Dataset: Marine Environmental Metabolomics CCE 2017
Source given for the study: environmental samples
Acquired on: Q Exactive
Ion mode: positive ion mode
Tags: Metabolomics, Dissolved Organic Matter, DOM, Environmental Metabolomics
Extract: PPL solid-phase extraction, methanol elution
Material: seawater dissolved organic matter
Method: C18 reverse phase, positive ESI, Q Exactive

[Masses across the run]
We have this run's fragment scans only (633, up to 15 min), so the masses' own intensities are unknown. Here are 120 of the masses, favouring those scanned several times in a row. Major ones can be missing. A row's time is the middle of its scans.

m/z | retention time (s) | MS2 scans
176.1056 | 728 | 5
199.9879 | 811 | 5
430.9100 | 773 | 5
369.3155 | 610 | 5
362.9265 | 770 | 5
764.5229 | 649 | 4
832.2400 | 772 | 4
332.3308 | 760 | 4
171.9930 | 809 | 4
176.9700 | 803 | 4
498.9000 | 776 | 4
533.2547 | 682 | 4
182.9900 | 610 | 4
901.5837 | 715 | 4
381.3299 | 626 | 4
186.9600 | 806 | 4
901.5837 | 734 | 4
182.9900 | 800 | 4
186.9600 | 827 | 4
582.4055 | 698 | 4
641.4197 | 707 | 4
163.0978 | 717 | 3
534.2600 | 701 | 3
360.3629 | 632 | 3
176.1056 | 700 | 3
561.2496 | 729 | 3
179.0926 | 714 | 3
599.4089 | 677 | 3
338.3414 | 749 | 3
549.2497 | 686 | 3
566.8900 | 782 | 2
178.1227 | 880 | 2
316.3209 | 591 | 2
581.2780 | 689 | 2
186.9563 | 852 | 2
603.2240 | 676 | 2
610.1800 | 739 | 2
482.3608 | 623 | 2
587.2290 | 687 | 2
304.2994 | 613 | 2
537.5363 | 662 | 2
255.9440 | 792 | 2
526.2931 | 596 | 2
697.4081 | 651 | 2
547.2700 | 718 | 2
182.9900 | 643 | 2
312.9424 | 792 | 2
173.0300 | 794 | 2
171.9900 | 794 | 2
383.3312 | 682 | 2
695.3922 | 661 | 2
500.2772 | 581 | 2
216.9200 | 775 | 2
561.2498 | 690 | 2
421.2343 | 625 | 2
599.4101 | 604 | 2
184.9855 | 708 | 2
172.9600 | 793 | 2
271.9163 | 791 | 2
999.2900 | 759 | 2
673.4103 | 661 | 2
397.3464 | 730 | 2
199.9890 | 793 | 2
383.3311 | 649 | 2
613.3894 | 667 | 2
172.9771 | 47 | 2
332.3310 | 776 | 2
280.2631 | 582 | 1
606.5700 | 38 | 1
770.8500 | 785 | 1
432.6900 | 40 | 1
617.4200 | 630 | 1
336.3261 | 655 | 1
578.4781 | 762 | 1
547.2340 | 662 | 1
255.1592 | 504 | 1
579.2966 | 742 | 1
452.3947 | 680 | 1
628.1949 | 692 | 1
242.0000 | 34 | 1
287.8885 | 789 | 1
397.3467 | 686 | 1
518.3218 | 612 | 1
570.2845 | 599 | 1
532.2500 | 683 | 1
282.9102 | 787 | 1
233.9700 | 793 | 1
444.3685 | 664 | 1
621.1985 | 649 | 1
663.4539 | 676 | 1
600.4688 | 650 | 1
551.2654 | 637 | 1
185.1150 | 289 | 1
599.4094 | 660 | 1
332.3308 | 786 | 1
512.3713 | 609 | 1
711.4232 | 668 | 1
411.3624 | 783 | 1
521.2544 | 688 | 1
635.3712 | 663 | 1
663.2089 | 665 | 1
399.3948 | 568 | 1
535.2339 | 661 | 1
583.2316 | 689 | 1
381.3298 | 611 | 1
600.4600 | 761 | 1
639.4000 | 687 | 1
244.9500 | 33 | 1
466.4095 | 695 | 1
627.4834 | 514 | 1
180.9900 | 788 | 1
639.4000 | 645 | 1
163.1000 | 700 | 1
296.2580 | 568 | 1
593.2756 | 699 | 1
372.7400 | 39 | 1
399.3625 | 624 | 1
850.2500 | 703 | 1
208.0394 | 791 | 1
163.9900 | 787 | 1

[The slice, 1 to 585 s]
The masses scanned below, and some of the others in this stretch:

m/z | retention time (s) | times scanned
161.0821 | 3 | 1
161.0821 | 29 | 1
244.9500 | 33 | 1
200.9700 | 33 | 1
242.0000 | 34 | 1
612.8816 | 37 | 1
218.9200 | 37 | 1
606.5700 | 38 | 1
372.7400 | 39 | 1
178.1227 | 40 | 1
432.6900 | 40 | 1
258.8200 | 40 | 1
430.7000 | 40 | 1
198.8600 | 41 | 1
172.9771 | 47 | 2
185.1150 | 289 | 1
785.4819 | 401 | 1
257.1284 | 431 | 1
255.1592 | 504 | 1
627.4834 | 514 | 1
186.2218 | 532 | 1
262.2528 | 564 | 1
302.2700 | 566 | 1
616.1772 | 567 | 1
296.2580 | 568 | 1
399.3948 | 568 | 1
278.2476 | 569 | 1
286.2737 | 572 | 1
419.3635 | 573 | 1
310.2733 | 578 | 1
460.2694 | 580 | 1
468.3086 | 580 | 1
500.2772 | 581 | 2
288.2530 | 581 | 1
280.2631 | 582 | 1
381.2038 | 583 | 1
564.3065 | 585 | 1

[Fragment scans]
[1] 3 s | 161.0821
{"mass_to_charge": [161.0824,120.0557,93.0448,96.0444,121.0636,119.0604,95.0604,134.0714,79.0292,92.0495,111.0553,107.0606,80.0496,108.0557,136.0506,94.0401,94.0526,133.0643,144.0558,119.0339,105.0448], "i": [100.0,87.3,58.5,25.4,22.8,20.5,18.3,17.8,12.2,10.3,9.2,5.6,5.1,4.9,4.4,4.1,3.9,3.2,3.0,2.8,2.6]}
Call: Ion formula C8H9N4+; adduct and structure open. Confidence 0.97.
Assigned peaks:
- 79.0292 C4H3N2+ (loss of C4H6N2)
- 80.0496 C5H6N+ (loss of C3H3N3)
- 92.0495 C6H6N+ (loss of C2H3N3)
- 93.0448 C5H5N2+ (loss of C3H4N2)
- 94.0401 C4H4N3+ (loss of C4H5N)
- 95.0604 C5H7N2+ (loss of C3H2N2)
- 107.0606 C6H7N2+ (loss of C2H2N2)
- 108.0557 C5H6N3+ (loss of C3H3N)
- 119.0604 C7H7N2+ (loss of CH2N2)
- 120.0557 C6H6N3+ (loss of C2H3N)
- 121.0636 C6H7N3+•
- 134.0714 C7H8N3+ (loss of HCN)
- 161.0824 C8H9N4+ (precursor)

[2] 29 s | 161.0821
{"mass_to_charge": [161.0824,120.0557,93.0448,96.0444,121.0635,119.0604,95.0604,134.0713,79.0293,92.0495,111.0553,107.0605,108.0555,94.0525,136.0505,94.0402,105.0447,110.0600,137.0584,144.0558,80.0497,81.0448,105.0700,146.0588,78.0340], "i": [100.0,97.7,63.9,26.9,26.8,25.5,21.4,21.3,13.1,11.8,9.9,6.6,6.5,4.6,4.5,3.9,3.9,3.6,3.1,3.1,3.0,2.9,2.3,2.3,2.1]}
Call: Ion formula C8H9N4+; adduct and structure open. Confidence 1.00.
Assigned peaks:
- 79.0293 C4H3N2+ (loss of C4H6N2)
- 92.0495 C6H6N+ (loss of C2H3N3)
- 93.0448 C5H5N2+ (loss of C3H4N2)
- 94.0402 C4H4N3+ (loss of C4H5N)
- 95.0604 C5H7N2+ (loss of C3H2N2)
- 107.0605 C6H7N2+ (loss of C2H2N2)
- 108.0555 C5H6N3+ (loss of C3H3N)
- 119.0604 C7H7N2+ (loss of CH2N2)
- 120.0557 C6H6N3+ (loss of C2H3N)
- 121.0635 C6H7N3+•
- 134.0713 C7H8N3+ (loss of HCN)
- 161.0824 C8H9N4+ (precursor)

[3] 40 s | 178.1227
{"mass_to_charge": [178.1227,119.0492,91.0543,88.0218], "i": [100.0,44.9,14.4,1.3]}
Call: Ion formula C11H16NO+; adduct and structure open. Confidence 1.00.
Candidates for C11H16NO [M]+, with the chance of each:
- trimethyl(phenacyl)azanium, C[N+](C)(C)CC(=O)c1ccccc1 15%
- (2-formylphenyl)methyl-trimethylazanium, C[N+](C)(C)Cc1ccccc1C=O 5%
- something else 80%
Assigned peaks:
- 91.0543 C7H7+ (loss of C4H9NO)
- 119.0492 C8H7O+ (loss of C3H9N)
- 178.1227 C11H16NO+ (precursor)

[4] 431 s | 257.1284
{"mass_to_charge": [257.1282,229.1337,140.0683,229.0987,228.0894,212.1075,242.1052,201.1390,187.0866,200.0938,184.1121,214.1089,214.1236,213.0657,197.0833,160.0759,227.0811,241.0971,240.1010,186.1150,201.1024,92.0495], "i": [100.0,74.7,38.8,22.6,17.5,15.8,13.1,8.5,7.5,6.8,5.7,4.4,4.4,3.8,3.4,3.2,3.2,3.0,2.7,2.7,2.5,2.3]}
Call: Ion formula C15H17N2O2+; adduct and structure open. Confidence 1.00.
Assigned peaks:
- 160.0759 C10H10NO+ (loss of C5H7NO)
- 184.1121 C13H14N+ (loss of C2H3NO2)
- 187.0866 C11H11N2O+ (loss of C4H6O)
- 201.1390 C13H17N2+ (loss of C2O2)
- 212.1075 C14H14NO+ (loss of CH3NO)
- 213.0657 C12H9N2O2+ (loss of C3H8)
- 214.1236 C14H16NO+ (loss of HNCO)
- 227.0811 C13H11N2O2+ (loss of C2H6)
- 228.0894 C13H12N2O2+•
- 229.1337 C14H17N2O+ (loss of CO)
- 242.1052 C14H14N2O2+•
- 257.1282 C15H17N2O2+ (precursor)

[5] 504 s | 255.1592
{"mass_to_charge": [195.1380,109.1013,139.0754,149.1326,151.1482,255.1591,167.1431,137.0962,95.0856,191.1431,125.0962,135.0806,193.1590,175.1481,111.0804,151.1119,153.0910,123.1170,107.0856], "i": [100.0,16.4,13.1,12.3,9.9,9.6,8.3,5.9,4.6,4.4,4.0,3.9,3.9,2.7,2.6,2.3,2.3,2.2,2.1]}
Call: Ion formula C14H23O4+; adduct and structure open. Confidence 0.99.
Assigned peaks:
- 95.0856 C7H11+ (loss of C7H12O4)
- 109.1013 C8H13+ (loss of C6H10O4)
- 125.0962 C8H13O+ (loss of C6H10O3)
- 137.0962 C9H13O+ (loss of C5H10O3)
- 139.0754 C8H11O2+ (loss of C6H12O2)
- 149.1326 C11H17+ (loss of C3H6O4)
- 151.1482 C11H19+ (loss of C3H4O4)
- 167.1431 C11H19O+ (loss of C3H4O3)
- 191.1431 C13H19O+ (loss of CH2O2 + H2O)
- 195.1380 C12H19O2+ (loss of C2H4O2)
- 255.1591 C14H23O4+ (precursor)

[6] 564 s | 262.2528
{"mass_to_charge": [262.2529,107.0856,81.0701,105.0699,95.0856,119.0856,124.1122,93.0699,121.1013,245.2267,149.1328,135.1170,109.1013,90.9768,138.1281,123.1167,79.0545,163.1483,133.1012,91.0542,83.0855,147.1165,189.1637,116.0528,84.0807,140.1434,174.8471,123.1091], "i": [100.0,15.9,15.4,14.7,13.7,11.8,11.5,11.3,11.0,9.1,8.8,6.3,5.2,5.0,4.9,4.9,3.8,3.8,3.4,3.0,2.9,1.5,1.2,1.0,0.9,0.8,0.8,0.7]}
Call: Ion formula C18H32N+; adduct and structure open. Confidence 1.00.
Assigned peaks:
- 79.0545 C6H7+ (loss of C12H25N)
- 81.0701 C6H9+ (loss of C12H23N)
- 83.0855 C6H11+ (loss of C12H21N)
- 84.0807 C5H10N+ (loss of C13H22)
- 91.0542 C7H7+ (loss of C11H25N)
- 93.0699 C7H9+ (loss of C11H23N)
- 95.0856 C7H11+ (loss of C11H21N)
- 105.0699 C8H9+ (loss of C10H23N)
- 107.0856 C8H11+ (loss of C10H21N)
- 109.1013 C8H13+ (loss of C10H19N)
- 119.0856 C9H11+ (loss of C9H21N)
- 121.1013 C9H13+ (loss of C9H19N)
- 123.1167 C9H15+ (loss of C9H17N)
- 124.1122 C8H14N+ (loss of C10H18)
- 133.1012 C10H13+ (loss of C8H19N)
- 135.1170 C10H15+ (loss of C8H17N)
- 138.1281 C9H16N+ (loss of C9H16)
- 140.1434 C9H18N+ (loss of C9H14)
- 147.1165 C11H15+ (loss of C7H17N)
- 149.1328 C11H17+ (loss of C7H15N)
- 163.1483 C12H19+ (loss of C6H13N)
- 189.1637 C14H21+ (loss of C4H11N)
- 245.2267 C18H29+ (loss of NH3)
- 262.2529 C18H32N+ (precursor)

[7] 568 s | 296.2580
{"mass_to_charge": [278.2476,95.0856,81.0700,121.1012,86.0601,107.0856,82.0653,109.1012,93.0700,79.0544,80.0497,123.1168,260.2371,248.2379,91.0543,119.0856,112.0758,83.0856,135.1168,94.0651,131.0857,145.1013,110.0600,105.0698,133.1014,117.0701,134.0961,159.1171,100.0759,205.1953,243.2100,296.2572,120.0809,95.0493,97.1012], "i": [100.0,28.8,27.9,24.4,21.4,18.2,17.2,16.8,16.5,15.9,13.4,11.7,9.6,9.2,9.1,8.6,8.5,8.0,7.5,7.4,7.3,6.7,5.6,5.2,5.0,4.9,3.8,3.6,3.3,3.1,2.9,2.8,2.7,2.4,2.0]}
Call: A weak lead: SPB 18:3;O2, C18H33NO2, [M+H]+. Confidence 0.63.
Assigned peaks:
- 79.0544 C6H7+
- 80.0497 C5H6N+
- 81.0700 C6H9+
- 82.0653 C5H8N+
- 83.0856 C6H11+
- 86.0601 C4H8NO+
- 91.0543 C7H7+
- 93.0700 C7H9+
- 94.0651 C6H8N+
- 95.0856 C7H11+
- 105.0698 C8H9+
- 107.0856 C8H11+ (loss of C10H23NO2)
- 109.1012 C8H13+ (loss of C10H21NO2)
- 110.0600 C6H8NO+ (loss of C12H26O)
- 112.0758 C6H10NO+ (loss of C12H24O)
- 117.0701 C9H9+
- 119.0856 C9H11+
- 121.1012 C9H13+ (loss of C9H21NO2)
- 123.1168 C9H15+ (loss of C9H19NO2)
- 131.0857 C10H11+
- 133.1014 C10H13+
- 135.1168 C10H15+ (loss of C8H19NO2)
- 145.1013 C11H13+
- 248.2379 C17H30N+ (loss of CH4O2)
- 260.2371 C18H30N+ (loss of 2 H2O)
- 278.2476 C18H32NO+ (loss of H2O)
- 296.2572 C18H34NO2+ (precursor)

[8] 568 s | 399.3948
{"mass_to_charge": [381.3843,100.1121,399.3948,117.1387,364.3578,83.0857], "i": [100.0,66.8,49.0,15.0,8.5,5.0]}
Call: C24H51N2O2+; most likely C24H50N2O2 as [M+H]+. No structure assigned. Confidence 1.00. Likely class: Fatty Acyls.
Assigned peaks:
- 83.0857 C6H11+
- 100.1121 C6H14N+
- 117.1387 C6H17N2+
- 364.3578 C24H46NO+ (loss of H2O + NH3)
- 381.3843 C24H49N2O+ (loss of H2O)
- 399.3948 C24H51N2O2+ (precursor)

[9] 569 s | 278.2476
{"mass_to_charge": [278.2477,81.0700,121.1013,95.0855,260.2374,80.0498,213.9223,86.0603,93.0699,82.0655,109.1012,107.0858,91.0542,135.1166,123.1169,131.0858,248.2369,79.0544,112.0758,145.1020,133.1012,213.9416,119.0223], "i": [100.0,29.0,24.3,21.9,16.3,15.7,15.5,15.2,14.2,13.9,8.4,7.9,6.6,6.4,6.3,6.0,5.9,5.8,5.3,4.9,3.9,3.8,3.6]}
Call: Elutes with scan 7, and the two masses fit one molecule, C18H33NO2, as [M+H]+ there and [M+H-H2O]+ here. So this ion is probably C18H32NO+.
Assigned peaks:
- 79.0544 C6H7+ (loss of C12H25NO)
- 80.0498 C5H6N+ (loss of C13H26O)
- 81.0700 C6H9+ (loss of C12H23NO)
- 82.0655 C5H8N+ (loss of C13H24O)
- 86.0603 C4H8NO+ (loss of C14H24)
- 91.0542 C7H7+ (loss of C11H25NO)
- 93.0699 C7H9+ (loss of C11H23NO)
- 95.0855 C7H11+ (loss of C11H21NO)
- 107.0858 C8H11+ (loss of C10H21NO)
- 109.1012 C8H13+ (loss of C10H19NO)
- 112.0758 C6H10NO+ (loss of C12H22)
- 121.1013 C9H13+ (loss of C9H19NO)
- 123.1169 C9H15+ (loss of C9H17NO)
- 131.0858 C10H11+
- 133.1012 C10H13+ (loss of C8H19NO)
- 135.1166 C10H15+ (loss of C8H17NO)
- 145.1020 C11H13+
- 248.2369 C17H30N+ (loss of CH2O)
- 260.2374 C18H30N+ (loss of H2O)
- 278.2477 C18H32NO+ (precursor)

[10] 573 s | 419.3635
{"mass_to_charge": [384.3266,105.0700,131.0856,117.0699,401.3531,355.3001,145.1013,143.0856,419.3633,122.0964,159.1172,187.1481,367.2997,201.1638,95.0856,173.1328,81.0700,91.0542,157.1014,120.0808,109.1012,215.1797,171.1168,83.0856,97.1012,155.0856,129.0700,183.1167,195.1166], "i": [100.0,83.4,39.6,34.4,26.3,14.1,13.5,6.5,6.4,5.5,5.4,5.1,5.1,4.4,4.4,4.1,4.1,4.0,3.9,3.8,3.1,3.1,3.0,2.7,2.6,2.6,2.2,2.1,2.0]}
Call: C26H47N2O2+; most likely C26H46N2O2 as [M+H]+. No structure assigned. Confidence 0.85.
Assigned peaks:
- 81.0700 C6H9+
- 91.0542 C7H7+
- 95.0856 C7H11+
- 105.0700 C8H9+
- 117.0699 C9H9+
- 122.0964 C8H12N+
- 131.0856 C10H11+
- 143.0856 C11H11+
- 145.1013 C11H13+
- 159.1172 C12H15+
- 173.1328 C13H17+
- 187.1481 C14H19+
- 201.1638 C15H21+
- 355.3001 C25H39O+
- 384.3266 C26H42NO+ (loss of H2O + NH3)
- 401.3531 C26H45N2O+ (loss of H2O)
- 419.3633 C26H47N2O2+ (precursor)

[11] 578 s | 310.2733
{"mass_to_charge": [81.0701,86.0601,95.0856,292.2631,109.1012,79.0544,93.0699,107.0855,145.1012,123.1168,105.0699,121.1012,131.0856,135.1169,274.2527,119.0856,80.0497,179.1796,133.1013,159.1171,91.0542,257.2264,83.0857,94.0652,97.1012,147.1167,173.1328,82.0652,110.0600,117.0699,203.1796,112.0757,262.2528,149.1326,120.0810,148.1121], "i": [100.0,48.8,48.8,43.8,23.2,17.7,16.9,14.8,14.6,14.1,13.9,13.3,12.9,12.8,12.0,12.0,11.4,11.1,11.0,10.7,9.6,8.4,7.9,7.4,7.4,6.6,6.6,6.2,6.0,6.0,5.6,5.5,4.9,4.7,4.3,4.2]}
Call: Ion formula C19H36NO2+; adduct and structure open. Confidence 1.00.
Assigned peaks:
- 79.0544 C6H7+
- 80.0497 C5H6N+
- 81.0701 C6H9+
- 82.0652 C5H8N+
- 83.0857 C6H11+
- 86.0601 C4H8NO+
- 91.0542 C7H7+
- 93.0699 C7H9+
- 94.0652 C6H8N+
- 95.0856 C7H11+
- 97.1012 C7H13+
- 105.0699 C8H9+
- 107.0855 C8H11+
- 109.1012 C8H13+
- 110.0600 C6H8NO+
- 112.0757 C6H10NO+ (loss of C13H26O)
- 117.0699 C9H9+
- 119.0856 C9H11+
- 120.0810 C8H10N+
- 121.1012 C9H13+ (loss of C10H23NO2)
- 123.1168 C9H15+ (loss of C10H21NO2)
- 131.0856 C10H11+
- 133.1013 C10H13+
- 135.1169 C10H15+ (loss of C9H21NO2)
- 145.1012 C11H13+
- 147.1167 C11H15+
- 148.1121 C10H14N+
- 149.1326 C11H17+ (loss of C8H19NO2)
- 159.1171 C12H15+
- 179.1796 C13H23+ (loss of C6H13NO2)
- 257.2264 C19H29+ (loss of 2 H2O + NH3)
- 262.2528 C18H32N+ (loss of CH4O2)
- 274.2527 C19H32N+ (loss of 2 H2O)
- 292.2631 C19H34NO+ (loss of H2O)

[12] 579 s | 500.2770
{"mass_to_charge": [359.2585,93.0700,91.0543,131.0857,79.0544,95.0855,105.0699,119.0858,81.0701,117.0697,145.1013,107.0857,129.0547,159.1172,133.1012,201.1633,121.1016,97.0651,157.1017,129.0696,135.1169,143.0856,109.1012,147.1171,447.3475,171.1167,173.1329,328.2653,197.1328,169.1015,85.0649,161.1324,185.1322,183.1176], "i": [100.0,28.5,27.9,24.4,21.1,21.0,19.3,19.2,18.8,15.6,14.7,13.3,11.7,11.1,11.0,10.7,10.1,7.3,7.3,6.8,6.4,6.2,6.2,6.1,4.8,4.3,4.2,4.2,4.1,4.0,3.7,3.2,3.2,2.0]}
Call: Level 3: LPE 20:5 | C25H42NO7P | [M+H]+.
Assigned peaks:
- 79.0544 C6H7+
- 81.0701 C6H9+
- 91.0543 C7H7+
- 93.0700 C7H9+
- 95.0855 C7H11+
- 97.0651 C6H9O+
- 105.0699 C8H9+
- 107.0857 C8H11+
- 109.1012 C8H13+
- 117.0697 C9H9+
- 119.0858 C9H11+
- 121.1016 C9H13+
- 129.0547 C6H9O3+
- 129.0696 C10H9+
- 131.0857 C10H11+
- 133.1012 C10H13+
- 135.1169 C10H15+
- 143.0856 C11H11+
- 145.1013 C11H13+
- 147.1171 C11H15+
- 157.1017 C12H13+
- 159.1172 C12H15+
- 171.1167 C13H15+
- 173.1329 C13H17+
- 197.1328 C15H17+
- 201.1633 C15H21+
- 359.2585 C23H35O3+ (loss of C2H8NO4P)

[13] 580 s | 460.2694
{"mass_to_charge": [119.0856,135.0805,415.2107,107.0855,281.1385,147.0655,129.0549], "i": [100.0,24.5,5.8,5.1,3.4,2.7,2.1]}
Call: Best ion formula, uncertain: C26H38NO6+. This ion alone may not settle the call. Confidence 0.75.
Assigned peaks:
- 107.0855 C8H11+
- 119.0856 C9H11+
- 135.0805 C9H11O+
- 415.2107 C24H31O6+ (loss of C2H7N)

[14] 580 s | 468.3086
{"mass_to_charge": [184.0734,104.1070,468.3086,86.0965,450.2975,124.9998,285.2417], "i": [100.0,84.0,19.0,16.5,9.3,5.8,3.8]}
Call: lysophosphatidylcholine; LPC 14:0; C22H46NO7P; [M+H]+.
Assigned peaks:
- 86.0965 C5H12N+
- 104.1070 C5H14NO+
- 124.9998 C2H6O4P+
- 184.0734 C5H15NO4P+
- 450.2975 C22H45NO6P+ (loss of H2O)
- 468.3086 C22H47NO7P+ (precursor)

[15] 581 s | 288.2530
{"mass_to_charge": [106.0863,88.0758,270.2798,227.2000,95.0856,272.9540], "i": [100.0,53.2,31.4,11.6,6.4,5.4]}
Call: Lauryl diethanolamide, CCCCCCCCCCCC(=O)N(CCO)CCO or a close isomer (C16H33NO3, [M+H]+). Confidence 0.97. Likely class: Fatty Acyls.
Candidates for C16H33NO3 [M+H]+, with the chance of each:
- Lauryl diethanolamide, CCCCCCCCCCCC(=O)N(CCO)CCO 16%
- something else 84%
Assigned peaks:
- 88.0758 C4H10NO+
- 95.0856 C7H11+
- 106.0863 C4H12NO2+ (loss of C12H22O)
- 227.2000 C14H27O2+ (loss of C2H7NO)

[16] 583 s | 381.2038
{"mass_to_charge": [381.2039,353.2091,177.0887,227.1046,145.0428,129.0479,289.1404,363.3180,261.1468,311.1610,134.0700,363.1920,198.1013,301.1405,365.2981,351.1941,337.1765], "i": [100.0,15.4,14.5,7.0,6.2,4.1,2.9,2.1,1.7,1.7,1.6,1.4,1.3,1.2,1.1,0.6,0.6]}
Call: C22H30NaO4+; most likely C22H30O4 as [M+Na]+. No structure assigned. Confidence 0.91.
Candidates for C22H30O4 [M+Na]+, with the chance of each:
- CC(C=CC=C(C)C(=O)CC12OC1(C)CC(O)CC2(C)C)=CC=CC=O (in silico) 17%
- something else 83%
Assigned peaks:
- 177.0887 C9H14NaO2+
- 227.1046 C13H16NaO2+ (loss of C9H14O2)
- 261.1468 C14H22NaO3+ (loss of C8H8O)
- 289.1404 C15H22NaO4+ (loss of C7H8)
- 301.1405 C16H22NaO4+ (loss of C6H8)
- 311.1610 C18H24NaO3+ (loss of C4H6O)
- 353.2091 C21H30NaO3+ (loss of CO)
- 363.1920 C22H28NaO3+ (loss of H2O)
- 381.2039 C22H30NaO4+ (precursor)

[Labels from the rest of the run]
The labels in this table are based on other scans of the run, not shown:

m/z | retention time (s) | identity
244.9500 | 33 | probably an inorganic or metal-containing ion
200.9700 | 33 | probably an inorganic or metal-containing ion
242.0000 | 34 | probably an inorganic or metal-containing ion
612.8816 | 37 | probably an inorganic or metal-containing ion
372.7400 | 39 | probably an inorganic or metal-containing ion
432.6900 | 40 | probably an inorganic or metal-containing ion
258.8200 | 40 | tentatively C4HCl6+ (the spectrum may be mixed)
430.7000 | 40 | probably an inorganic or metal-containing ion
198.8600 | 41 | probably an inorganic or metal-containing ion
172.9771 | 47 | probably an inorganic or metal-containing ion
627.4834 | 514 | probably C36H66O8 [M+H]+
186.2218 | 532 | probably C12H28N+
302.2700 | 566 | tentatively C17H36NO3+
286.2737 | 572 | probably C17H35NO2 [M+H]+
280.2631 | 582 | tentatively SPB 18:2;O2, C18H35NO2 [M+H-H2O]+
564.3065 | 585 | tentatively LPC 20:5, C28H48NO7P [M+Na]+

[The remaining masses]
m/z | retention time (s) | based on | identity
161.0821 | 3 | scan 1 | C8H9N4+
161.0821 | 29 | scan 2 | C8H9N4+
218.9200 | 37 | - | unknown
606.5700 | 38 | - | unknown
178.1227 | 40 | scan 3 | C11H16NO+
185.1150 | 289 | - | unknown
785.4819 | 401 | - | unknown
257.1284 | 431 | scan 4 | C15H17N2O2+
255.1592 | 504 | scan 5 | C14H23O4+
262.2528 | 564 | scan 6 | C18H32N+
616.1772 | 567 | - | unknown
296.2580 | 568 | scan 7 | tentatively SPB 18:3;O2, C18H33NO2 [M+H]+
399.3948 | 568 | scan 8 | probably C24H50N2O2 [M+H]+
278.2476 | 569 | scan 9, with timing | probably [M+H-H2O]+ of the molecule that gives 296.2580 (tentatively SPB 18:3;O2)
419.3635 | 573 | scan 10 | probably C26H46N2O2 [M+H]+
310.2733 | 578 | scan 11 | C19H36NO2+
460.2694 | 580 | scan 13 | tentatively C26H38NO6+
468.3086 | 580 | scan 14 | LPC 14:0, C22H46NO7P [M+H]+
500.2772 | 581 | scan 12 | LPE 20:5, C25H42NO7P [M+H]+
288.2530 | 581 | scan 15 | Lauryl diethanolamide or an isomer, C16H33NO3 [M+H]+, usually a lab contaminant
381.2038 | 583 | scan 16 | probably C22H30O4 [M+Na]+

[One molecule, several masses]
- At 568 s, 2 masses probably come from one molecule, tentatively SPB 18:3;O2 (C18H33NO2): 296.2580 [M+H]+ and 278.2476 [M+H-H2O]+.